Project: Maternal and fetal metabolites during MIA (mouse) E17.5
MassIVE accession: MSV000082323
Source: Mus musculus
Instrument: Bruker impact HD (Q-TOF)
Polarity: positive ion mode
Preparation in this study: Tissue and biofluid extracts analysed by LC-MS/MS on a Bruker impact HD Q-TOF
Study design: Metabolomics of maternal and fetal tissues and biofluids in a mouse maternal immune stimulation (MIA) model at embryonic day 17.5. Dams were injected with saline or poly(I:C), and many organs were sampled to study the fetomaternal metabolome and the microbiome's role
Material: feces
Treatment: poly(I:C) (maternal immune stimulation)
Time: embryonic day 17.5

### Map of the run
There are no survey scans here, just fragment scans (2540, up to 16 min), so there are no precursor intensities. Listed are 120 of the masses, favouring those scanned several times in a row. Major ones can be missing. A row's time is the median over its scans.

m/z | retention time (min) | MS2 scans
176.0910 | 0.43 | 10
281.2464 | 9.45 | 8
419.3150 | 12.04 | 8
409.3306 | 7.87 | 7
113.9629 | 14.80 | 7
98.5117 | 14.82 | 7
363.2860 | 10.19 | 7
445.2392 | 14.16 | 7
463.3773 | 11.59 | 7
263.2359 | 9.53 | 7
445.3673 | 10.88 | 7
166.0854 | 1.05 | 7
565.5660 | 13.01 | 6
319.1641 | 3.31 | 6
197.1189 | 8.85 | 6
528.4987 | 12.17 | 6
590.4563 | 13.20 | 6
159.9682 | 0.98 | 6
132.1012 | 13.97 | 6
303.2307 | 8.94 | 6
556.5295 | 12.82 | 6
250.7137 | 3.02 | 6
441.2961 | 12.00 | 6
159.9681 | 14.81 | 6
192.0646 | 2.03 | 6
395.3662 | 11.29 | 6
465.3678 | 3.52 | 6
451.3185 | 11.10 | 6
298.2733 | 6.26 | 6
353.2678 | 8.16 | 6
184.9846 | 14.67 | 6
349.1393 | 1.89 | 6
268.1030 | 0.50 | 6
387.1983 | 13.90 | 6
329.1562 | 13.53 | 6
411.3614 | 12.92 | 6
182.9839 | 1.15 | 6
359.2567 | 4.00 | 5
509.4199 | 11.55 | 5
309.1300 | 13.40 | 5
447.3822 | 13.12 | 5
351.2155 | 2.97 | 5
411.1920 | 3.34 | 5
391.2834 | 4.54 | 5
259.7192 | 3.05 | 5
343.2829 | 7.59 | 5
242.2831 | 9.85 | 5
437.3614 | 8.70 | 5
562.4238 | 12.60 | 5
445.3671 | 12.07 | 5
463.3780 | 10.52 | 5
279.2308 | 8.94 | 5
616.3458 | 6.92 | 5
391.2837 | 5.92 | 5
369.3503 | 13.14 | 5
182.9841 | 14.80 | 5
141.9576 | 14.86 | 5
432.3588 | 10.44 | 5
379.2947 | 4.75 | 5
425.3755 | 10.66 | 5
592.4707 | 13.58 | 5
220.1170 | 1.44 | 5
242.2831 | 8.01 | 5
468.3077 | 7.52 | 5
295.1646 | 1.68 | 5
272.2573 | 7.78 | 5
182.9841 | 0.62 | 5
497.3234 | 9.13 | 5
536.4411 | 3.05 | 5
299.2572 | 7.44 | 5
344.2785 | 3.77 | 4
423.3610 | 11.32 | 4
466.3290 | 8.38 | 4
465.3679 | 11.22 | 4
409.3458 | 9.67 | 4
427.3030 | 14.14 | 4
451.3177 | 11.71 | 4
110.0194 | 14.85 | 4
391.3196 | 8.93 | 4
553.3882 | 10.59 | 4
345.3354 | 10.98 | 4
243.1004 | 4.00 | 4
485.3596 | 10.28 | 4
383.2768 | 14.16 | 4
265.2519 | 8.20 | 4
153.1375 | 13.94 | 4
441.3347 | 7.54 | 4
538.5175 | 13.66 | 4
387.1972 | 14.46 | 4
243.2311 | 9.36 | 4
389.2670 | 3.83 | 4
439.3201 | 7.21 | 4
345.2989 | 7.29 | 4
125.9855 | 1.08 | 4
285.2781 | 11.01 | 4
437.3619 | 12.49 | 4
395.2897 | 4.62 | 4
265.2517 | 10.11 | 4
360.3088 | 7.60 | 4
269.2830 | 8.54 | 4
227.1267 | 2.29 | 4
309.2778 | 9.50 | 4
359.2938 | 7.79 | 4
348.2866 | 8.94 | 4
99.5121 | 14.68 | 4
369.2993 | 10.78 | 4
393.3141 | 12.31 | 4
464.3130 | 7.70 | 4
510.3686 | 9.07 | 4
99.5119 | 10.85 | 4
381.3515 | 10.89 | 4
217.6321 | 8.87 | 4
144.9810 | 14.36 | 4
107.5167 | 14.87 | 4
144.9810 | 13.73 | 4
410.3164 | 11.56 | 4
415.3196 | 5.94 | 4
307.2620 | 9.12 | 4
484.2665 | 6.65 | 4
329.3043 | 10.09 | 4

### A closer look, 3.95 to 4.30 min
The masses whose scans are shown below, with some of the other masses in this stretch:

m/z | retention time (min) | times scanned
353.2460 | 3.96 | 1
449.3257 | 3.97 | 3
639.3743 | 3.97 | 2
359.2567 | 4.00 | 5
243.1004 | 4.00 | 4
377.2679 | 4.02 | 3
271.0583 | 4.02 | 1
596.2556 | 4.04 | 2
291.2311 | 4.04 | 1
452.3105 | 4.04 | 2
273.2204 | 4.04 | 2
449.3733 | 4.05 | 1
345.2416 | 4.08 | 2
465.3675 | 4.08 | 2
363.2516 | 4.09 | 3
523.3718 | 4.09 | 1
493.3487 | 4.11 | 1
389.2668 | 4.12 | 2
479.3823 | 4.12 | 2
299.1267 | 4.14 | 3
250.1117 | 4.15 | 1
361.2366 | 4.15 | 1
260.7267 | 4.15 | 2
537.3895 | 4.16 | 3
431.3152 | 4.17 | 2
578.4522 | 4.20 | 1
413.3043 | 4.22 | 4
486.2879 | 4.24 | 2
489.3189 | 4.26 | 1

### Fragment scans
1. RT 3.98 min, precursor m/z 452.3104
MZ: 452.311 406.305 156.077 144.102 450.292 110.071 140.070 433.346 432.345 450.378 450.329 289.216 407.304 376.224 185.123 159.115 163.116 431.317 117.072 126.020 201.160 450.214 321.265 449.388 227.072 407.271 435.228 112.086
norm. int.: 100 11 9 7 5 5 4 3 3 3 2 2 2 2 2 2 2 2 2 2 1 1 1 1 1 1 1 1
Ion formula probably C24H42N3O5+. (p = 0.58).
Candidates for C24H41N3O5 [M+H]+, with the chance of each: O=C(O)CCCCCCCCCCCCCCCCC(=O)NC(Cc1cnc[nH]1)C(=O)O (in silico) (10%); not listed (90%)
Peak formulas, by exact mass: 110.071 C5H8N3+; 112.086 C5H10N3+; 140.070 C7H10NO2+; 144.102 C7H14NO2+; 156.077 C6H10N3O2+; 159.115 C12H15+; 201.160 C10H21N2O2+; 289.216 C19H29O2+ (C5H13N3O3 lost); 321.265 C20H35NO2+•; 376.224 C22H32O5+•; 406.305 C23H40N3O3+ (CH2O2 lost); 452.311 C24H42N3O5+ (precursor)

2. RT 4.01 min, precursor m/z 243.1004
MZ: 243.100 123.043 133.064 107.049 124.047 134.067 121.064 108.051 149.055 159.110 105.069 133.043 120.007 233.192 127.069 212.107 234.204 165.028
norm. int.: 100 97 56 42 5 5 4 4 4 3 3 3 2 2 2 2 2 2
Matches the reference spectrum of Equol. Formula C15H14O3, ion [M+H]+, structure Oc1ccc(C2COc3cc(O)ccc3C2)cc1.
Peak formulas, by exact mass: 105.069 C8H9+ (C7H6O3 lost); 107.049 C7H7O+ hydroxybenzyl; 121.064 C8H9O+ (C7H6O2 lost); 123.043 C7H7O2+ (C8H8O lost); 133.064 C9H9O+ (C6H6O2 lost); 243.100 C15H15O3+ (precursor)

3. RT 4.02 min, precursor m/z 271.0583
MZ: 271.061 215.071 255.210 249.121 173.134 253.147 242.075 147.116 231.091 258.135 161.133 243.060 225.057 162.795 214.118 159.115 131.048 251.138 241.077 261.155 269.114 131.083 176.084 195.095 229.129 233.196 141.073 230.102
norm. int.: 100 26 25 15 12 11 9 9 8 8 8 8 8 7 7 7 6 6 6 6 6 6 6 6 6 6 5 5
Unknown.

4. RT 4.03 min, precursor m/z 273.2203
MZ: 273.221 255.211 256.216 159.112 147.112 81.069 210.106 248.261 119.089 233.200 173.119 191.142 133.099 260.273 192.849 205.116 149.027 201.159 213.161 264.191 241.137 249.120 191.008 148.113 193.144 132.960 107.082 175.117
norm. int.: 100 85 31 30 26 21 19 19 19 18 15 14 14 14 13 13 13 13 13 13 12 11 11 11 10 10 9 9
Composition C19H29O+; not identified further.

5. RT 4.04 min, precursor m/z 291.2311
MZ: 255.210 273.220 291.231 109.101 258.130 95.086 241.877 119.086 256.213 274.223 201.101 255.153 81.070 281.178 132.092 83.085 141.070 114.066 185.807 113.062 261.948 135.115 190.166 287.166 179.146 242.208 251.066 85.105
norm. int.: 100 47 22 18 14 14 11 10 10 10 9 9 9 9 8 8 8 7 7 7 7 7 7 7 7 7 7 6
Tentatively androst-5-en-3beta,17beta-diol, CC12CCC(O)CC1=CCC1C2CCC2(C)C(O)CCC12 (C19H30O2, [M+H]+). (p = 0.57).
Candidates for C19H30O2 [M+H]+, with the chance of each: androst-5-en-3beta,17beta-diol, CC12CCC(O)CC1=CCC1C2CCC2(C)C(O)CCC12 (57%); CC1C=C2CC(O)CCC2C2CCC3(C)C(O)CCC3C12 (6%); CC12CCC(O)CC1CCC1C2=CCC2(C)C(O)CCC12 (in silico) (3%); not listed (34%)
Peak formulas, by exact mass: 81.070 C6H9+; 83.085 C6H11+; 95.086 C7H11+ (C12H20O2 lost); 109.101 C8H13+ (C11H18O2 lost); 119.086 C9H11+ (C10H20O2 lost); 135.115 C10H15+ (C9H16O2 lost); 255.210 C19H27+ (2 H2O lost); 273.220 C19H29O+ (H2O lost); 291.231 C19H31O2+ (precursor)

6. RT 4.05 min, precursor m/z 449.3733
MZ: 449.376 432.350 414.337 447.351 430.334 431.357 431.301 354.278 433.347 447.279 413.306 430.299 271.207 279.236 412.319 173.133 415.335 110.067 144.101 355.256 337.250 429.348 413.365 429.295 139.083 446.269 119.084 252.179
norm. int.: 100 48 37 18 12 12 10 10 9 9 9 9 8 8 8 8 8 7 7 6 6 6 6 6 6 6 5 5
Precursor loses H2O + NH3 to 414.337.

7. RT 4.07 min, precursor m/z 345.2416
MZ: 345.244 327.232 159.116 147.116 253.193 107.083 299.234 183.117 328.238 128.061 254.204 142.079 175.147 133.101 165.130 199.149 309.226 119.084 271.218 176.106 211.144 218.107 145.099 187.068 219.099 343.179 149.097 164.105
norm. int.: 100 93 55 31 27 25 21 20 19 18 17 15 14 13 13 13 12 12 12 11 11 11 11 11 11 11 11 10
Precursor loses H2O to 327.232, CH2O2 to 299.234. Formula candidates: C22H33O3+, score 0.94. If C22H33O3+: fragments: 327.232 C22H31O2+, 299.234 C21H31O+, 253.193 C19H25+, 175.147 C13H19+, 159.116 C12H15+, 147.116 C11H15+, 133.101 C10H13+, 119.084 C9H11+.

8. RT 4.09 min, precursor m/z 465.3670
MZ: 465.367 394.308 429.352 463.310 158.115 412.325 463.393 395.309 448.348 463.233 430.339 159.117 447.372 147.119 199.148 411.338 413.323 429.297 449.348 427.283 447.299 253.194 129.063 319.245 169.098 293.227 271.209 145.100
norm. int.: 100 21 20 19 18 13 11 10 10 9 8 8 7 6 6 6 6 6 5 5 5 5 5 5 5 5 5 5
[M+H]+ of C27H48N2O4; a weak lead is 1,3-diaminopropane-CA, CC(CCC(=O)NCCCN)C1CCC2C3C(O)CC4CC(O)CCC4(C)C3CC(O)C12C or something close to it.

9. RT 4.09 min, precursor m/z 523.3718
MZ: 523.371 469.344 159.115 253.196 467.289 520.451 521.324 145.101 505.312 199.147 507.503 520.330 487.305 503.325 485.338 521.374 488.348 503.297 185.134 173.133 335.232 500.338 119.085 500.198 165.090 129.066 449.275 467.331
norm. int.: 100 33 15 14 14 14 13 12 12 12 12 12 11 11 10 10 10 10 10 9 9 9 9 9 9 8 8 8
By mass alone: 145.101 C11H13+, 119.085 C9H11+.

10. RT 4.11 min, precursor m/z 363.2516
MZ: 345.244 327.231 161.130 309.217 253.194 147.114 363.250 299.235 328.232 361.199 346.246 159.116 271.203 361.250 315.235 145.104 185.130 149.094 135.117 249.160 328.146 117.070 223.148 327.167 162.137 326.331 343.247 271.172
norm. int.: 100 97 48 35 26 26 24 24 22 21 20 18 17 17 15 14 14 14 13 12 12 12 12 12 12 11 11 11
Composition C22H35O4+; not identified further. This scan alone may not settle the call.

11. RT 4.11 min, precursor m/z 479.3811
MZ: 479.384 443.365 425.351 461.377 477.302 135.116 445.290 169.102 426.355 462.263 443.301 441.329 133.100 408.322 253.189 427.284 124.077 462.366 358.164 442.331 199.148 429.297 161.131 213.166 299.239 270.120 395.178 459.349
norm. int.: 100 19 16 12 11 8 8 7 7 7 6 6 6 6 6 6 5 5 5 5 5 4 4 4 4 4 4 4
Ion formula probably C28H51N2O4+.

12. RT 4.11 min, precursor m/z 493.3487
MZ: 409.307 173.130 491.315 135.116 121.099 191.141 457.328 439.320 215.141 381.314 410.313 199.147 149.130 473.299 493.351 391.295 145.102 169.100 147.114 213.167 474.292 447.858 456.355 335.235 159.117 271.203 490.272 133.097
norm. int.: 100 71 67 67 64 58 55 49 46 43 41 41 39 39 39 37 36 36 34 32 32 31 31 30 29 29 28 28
Precursor loses 2 H2O to 457.328. By mass alone: 169.100 C13H13+, 159.117 C12H15+, 135.116 C10H15+.

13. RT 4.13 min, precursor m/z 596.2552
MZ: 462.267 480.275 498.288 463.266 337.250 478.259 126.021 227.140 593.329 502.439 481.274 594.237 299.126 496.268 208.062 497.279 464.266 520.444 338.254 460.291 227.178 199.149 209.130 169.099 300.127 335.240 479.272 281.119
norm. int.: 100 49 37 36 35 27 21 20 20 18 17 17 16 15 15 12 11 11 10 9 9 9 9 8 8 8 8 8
[M+H]+ of C26H45NO10S2; a weak lead is 3-Sulfocholyltaurine, CC(CCC(=O)NCCS(=O)(=O)O)C1CCC2C3C(O)CC4CC(OS(=O)(=O)O)CCC4(C)C3CC(O)C12C or something close to it. (p = 0.51). Likely class: Steroids and steroid derivatives.
Candidates for C26H45NO10S2 [M+H]+, with the chance of each: 3-Sulfocholyltaurine, CC(CCC(=O)NCCS(=O)(=O)O)C1CCC2C3C(O)CC4CC(OS(=O)(=O)O)CCC4(C)C3CC(O)C12C (31%); CC(CCC(=O)NCCS(=O)(=O)O)C1CCC2C3C(OS(=O)(=O)O)CC4CC(O)CCC4(C)C3CC(O)C12C (7%); CC(CCC(=O)NCCS(=O)(=O)O)C1CCC2C3C(OS(=O)(=O)O)C(O)C4CC(O)CCC4(C)C3CCC12C (3%); not listed (59%)
Peak formulas, by exact mass: 126.021 C2H8NO3S+; 169.099 C13H13+; 199.149 C12H23S+; 208.062 C7H14NO4S+; 227.140 C16H19O+; 227.178 C17H23+; 281.119 C15H21O3S+; 299.126 C18H19O4+; 337.250 C24H33O+; 464.266 C22H42NO7S+ (C4H4O3S lost); 478.259 C22H40NO10+ (C4H6S2 lost); 480.275 C22H42NO10+ (C4H4S2 lost); 481.274 C26H41O8+; 497.279 C26H43NO6S+•; 498.288 C26H44NO6S+ (H2O4S lost)

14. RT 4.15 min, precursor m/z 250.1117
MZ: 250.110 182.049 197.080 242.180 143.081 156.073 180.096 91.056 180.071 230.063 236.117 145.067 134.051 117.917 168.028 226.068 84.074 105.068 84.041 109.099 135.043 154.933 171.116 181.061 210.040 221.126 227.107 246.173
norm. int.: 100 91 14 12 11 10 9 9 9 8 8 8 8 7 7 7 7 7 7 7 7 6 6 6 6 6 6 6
Precursor loses C5H8 to 182.049. By mass alone: 171.116 C13H15+.

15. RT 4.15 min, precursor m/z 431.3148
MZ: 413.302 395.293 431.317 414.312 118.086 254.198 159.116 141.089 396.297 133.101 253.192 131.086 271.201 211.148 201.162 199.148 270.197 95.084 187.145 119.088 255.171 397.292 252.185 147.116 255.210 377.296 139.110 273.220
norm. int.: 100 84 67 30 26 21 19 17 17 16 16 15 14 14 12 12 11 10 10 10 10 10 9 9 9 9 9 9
Precursor loses H2O to 413.302, 2 H2O to 395.293. By mass alone: 159.116 C12H15+, 147.116 C11H15+, 133.101 C10H13+, 118.086 C5H12NO2+.

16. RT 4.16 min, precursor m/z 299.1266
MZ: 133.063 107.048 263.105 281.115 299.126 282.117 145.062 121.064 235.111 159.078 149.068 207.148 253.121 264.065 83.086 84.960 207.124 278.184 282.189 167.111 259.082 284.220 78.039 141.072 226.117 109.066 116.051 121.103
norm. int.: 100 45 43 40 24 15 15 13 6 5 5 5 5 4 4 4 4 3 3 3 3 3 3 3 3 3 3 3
[M+H]+ of C18H18O4. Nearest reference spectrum Enterolactone, O=C1OCC(Cc2cccc(O)c2)C1Cc1cccc(O)c1; the fit is partial, so an isomer is as likely. Compound class: Furanoid lignans.
Peak formulas, by exact mass: 107.048 C7H7O+ (C11H12O3 lost); 121.064 C8H9O+ (C10H10O3 lost); 133.063 C9H9O+ (C9H10O3 lost); 235.111 C17H15O+ (CH2O2 + H2O lost); 253.121 C17H17O2+ (CH2O2 lost); 263.105 C18H15O2+ (2 H2O lost); 281.115 C18H17O3+ (H2O lost); 299.126 C18H19O4+ (precursor)

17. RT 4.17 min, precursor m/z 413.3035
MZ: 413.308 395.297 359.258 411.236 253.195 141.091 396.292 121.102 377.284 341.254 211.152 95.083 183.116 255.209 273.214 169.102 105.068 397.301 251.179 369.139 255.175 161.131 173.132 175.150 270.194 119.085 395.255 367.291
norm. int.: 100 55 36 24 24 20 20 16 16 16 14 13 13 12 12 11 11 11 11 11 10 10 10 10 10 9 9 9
Precursor loses 2 H2O to 377.284. By mass alone: 173.132 C13H17+, 161.131 C12H17+, 141.091 C8H13O2+, 119.085 C9H11+.

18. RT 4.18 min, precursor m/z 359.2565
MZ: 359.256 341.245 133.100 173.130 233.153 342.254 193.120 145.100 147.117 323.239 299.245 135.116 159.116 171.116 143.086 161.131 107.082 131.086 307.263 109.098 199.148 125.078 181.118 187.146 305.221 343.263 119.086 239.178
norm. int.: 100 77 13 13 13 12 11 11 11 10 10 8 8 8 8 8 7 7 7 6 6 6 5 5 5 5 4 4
Composition C23H35O3+; not identified further. (p = 0.99).
Peak formulas, by exact mass: 119.086 C9H11+; 131.086 C10H11+; 133.100 C10H13+; 135.116 C10H15+; 145.100 C11H13+; 159.116 C12H15+; 161.131 C12H17+ (C11H18O3 lost); 171.116 C13H15+ (C10H20O3 lost); 193.120 C12H17O2+ (C11H18O lost); 199.148 C15H19+ (C8H16O3 lost); 233.153 C15H21O2+ (C8H14O lost); 239.178 C18H23+ (C5H12O3 lost); 341.245 C23H33O2+ (H2O lost); 342.254 C23H34O2+•; 359.256 C23H35O3+ (precursor)

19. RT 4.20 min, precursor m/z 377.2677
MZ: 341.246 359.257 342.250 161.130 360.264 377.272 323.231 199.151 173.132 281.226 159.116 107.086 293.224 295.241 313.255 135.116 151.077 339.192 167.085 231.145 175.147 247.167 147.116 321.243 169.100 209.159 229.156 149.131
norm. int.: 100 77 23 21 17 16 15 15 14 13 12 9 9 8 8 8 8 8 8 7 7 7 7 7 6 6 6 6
Likely formula C23H36O4 ([M+H]+, ion C23H37O4+). (p = 0.76). Likely class: Steroids and steroid derivatives.
Peak formulas, by exact mass: 135.116 C10H15+; 147.116 C11H15+; 149.131 C11H17+; 159.116 C12H15+; 167.085 C13H11+; 169.100 C13H13+; 173.132 C13H17+; 175.147 C13H19+; 229.156 C16H21O+ (C7H16O3 lost); 247.167 C16H23O2+ (C7H14O2 lost); 281.226 C21H29+; 293.224 C22H29+; 295.241 C22H31+; 341.246 C23H33O2+ (2 H2O lost); 359.257 C23H35O3+ (H2O lost); 360.264 C23H36O3+•

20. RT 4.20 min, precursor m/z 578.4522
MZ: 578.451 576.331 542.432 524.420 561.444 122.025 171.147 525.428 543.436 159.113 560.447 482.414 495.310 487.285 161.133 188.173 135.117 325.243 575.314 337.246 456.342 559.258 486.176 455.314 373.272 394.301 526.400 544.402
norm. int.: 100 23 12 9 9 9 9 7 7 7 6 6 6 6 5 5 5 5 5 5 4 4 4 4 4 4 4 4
Ion formula probably C33H60N3O5+. This scan alone may not settle the call.

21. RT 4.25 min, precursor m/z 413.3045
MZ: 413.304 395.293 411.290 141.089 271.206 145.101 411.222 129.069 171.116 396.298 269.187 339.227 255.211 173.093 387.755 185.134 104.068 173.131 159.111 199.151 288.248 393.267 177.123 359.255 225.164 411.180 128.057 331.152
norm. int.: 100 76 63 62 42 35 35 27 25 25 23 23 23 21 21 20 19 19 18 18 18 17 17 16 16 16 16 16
Composition C27H41O3+; not identified further.

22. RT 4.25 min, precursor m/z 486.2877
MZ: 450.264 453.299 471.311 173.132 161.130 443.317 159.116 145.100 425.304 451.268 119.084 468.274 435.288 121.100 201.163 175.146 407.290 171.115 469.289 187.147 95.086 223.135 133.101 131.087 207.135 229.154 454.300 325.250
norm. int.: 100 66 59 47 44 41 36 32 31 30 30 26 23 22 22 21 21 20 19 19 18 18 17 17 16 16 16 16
Ion formula probably C25H44NO6S+.

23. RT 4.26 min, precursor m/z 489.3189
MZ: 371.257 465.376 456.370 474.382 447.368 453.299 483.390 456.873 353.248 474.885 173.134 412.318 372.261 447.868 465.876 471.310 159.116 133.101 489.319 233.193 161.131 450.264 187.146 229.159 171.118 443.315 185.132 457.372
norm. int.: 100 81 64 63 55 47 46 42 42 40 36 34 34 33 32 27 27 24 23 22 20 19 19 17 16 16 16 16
Composition C29H45O6+; not identified further. Some main peaks are unassigned, so the spectrum may be mixed.

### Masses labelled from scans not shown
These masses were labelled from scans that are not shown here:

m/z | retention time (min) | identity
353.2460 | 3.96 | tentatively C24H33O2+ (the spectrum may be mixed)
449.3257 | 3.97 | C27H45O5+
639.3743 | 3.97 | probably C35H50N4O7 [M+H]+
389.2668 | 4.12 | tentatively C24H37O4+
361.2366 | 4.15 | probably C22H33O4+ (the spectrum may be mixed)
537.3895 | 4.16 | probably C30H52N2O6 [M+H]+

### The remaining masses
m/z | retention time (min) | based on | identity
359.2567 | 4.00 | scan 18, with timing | probably [M+H-H2O]+ of the molecule that gives 377.2679 (C23H36O4)
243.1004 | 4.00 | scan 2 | putatively Equol, C15H14O3 [M+H]+
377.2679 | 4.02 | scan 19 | probably C23H36O4 [M+H]+
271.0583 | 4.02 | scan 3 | unknown
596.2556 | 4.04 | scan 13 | tentatively 3-Sulfocholyltaurine or an isomer, C26H45NO10S2 [M+H]+
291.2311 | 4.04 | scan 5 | tentatively androst-5-en-3beta,17beta-diol, C19H30O2 [M+H]+
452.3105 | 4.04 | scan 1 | tentatively C24H42N3O5+
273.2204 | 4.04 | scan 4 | probably C19H29O+
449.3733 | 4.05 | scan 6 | unknown
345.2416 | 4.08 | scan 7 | unknown
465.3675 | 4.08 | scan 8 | tentatively 1,3-diaminopropane-CA or an isomer, C27H48N2O4 [M+H]+
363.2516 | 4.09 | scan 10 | probably C22H35O4+
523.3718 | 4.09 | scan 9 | unknown
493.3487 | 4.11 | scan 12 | unknown
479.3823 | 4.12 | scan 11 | tentatively C28H51N2O4+
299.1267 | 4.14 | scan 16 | tentatively Enterolactone or an isomer, C18H18O4 [M+H]+
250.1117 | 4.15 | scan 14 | unknown
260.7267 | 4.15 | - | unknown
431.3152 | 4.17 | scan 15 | unknown
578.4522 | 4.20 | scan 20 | tentatively C33H60N3O5+
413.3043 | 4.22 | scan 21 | probably C27H41O3+
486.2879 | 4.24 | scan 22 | tentatively C25H44NO6S+
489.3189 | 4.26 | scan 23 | probably C29H45O6+ (the spectrum may be mixed)

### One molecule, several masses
- At 4.02 min, 2 masses probably come from one molecule, C23H36O4: 377.2679 [M+H]+ and 359.2567 [M+H-H2O]+.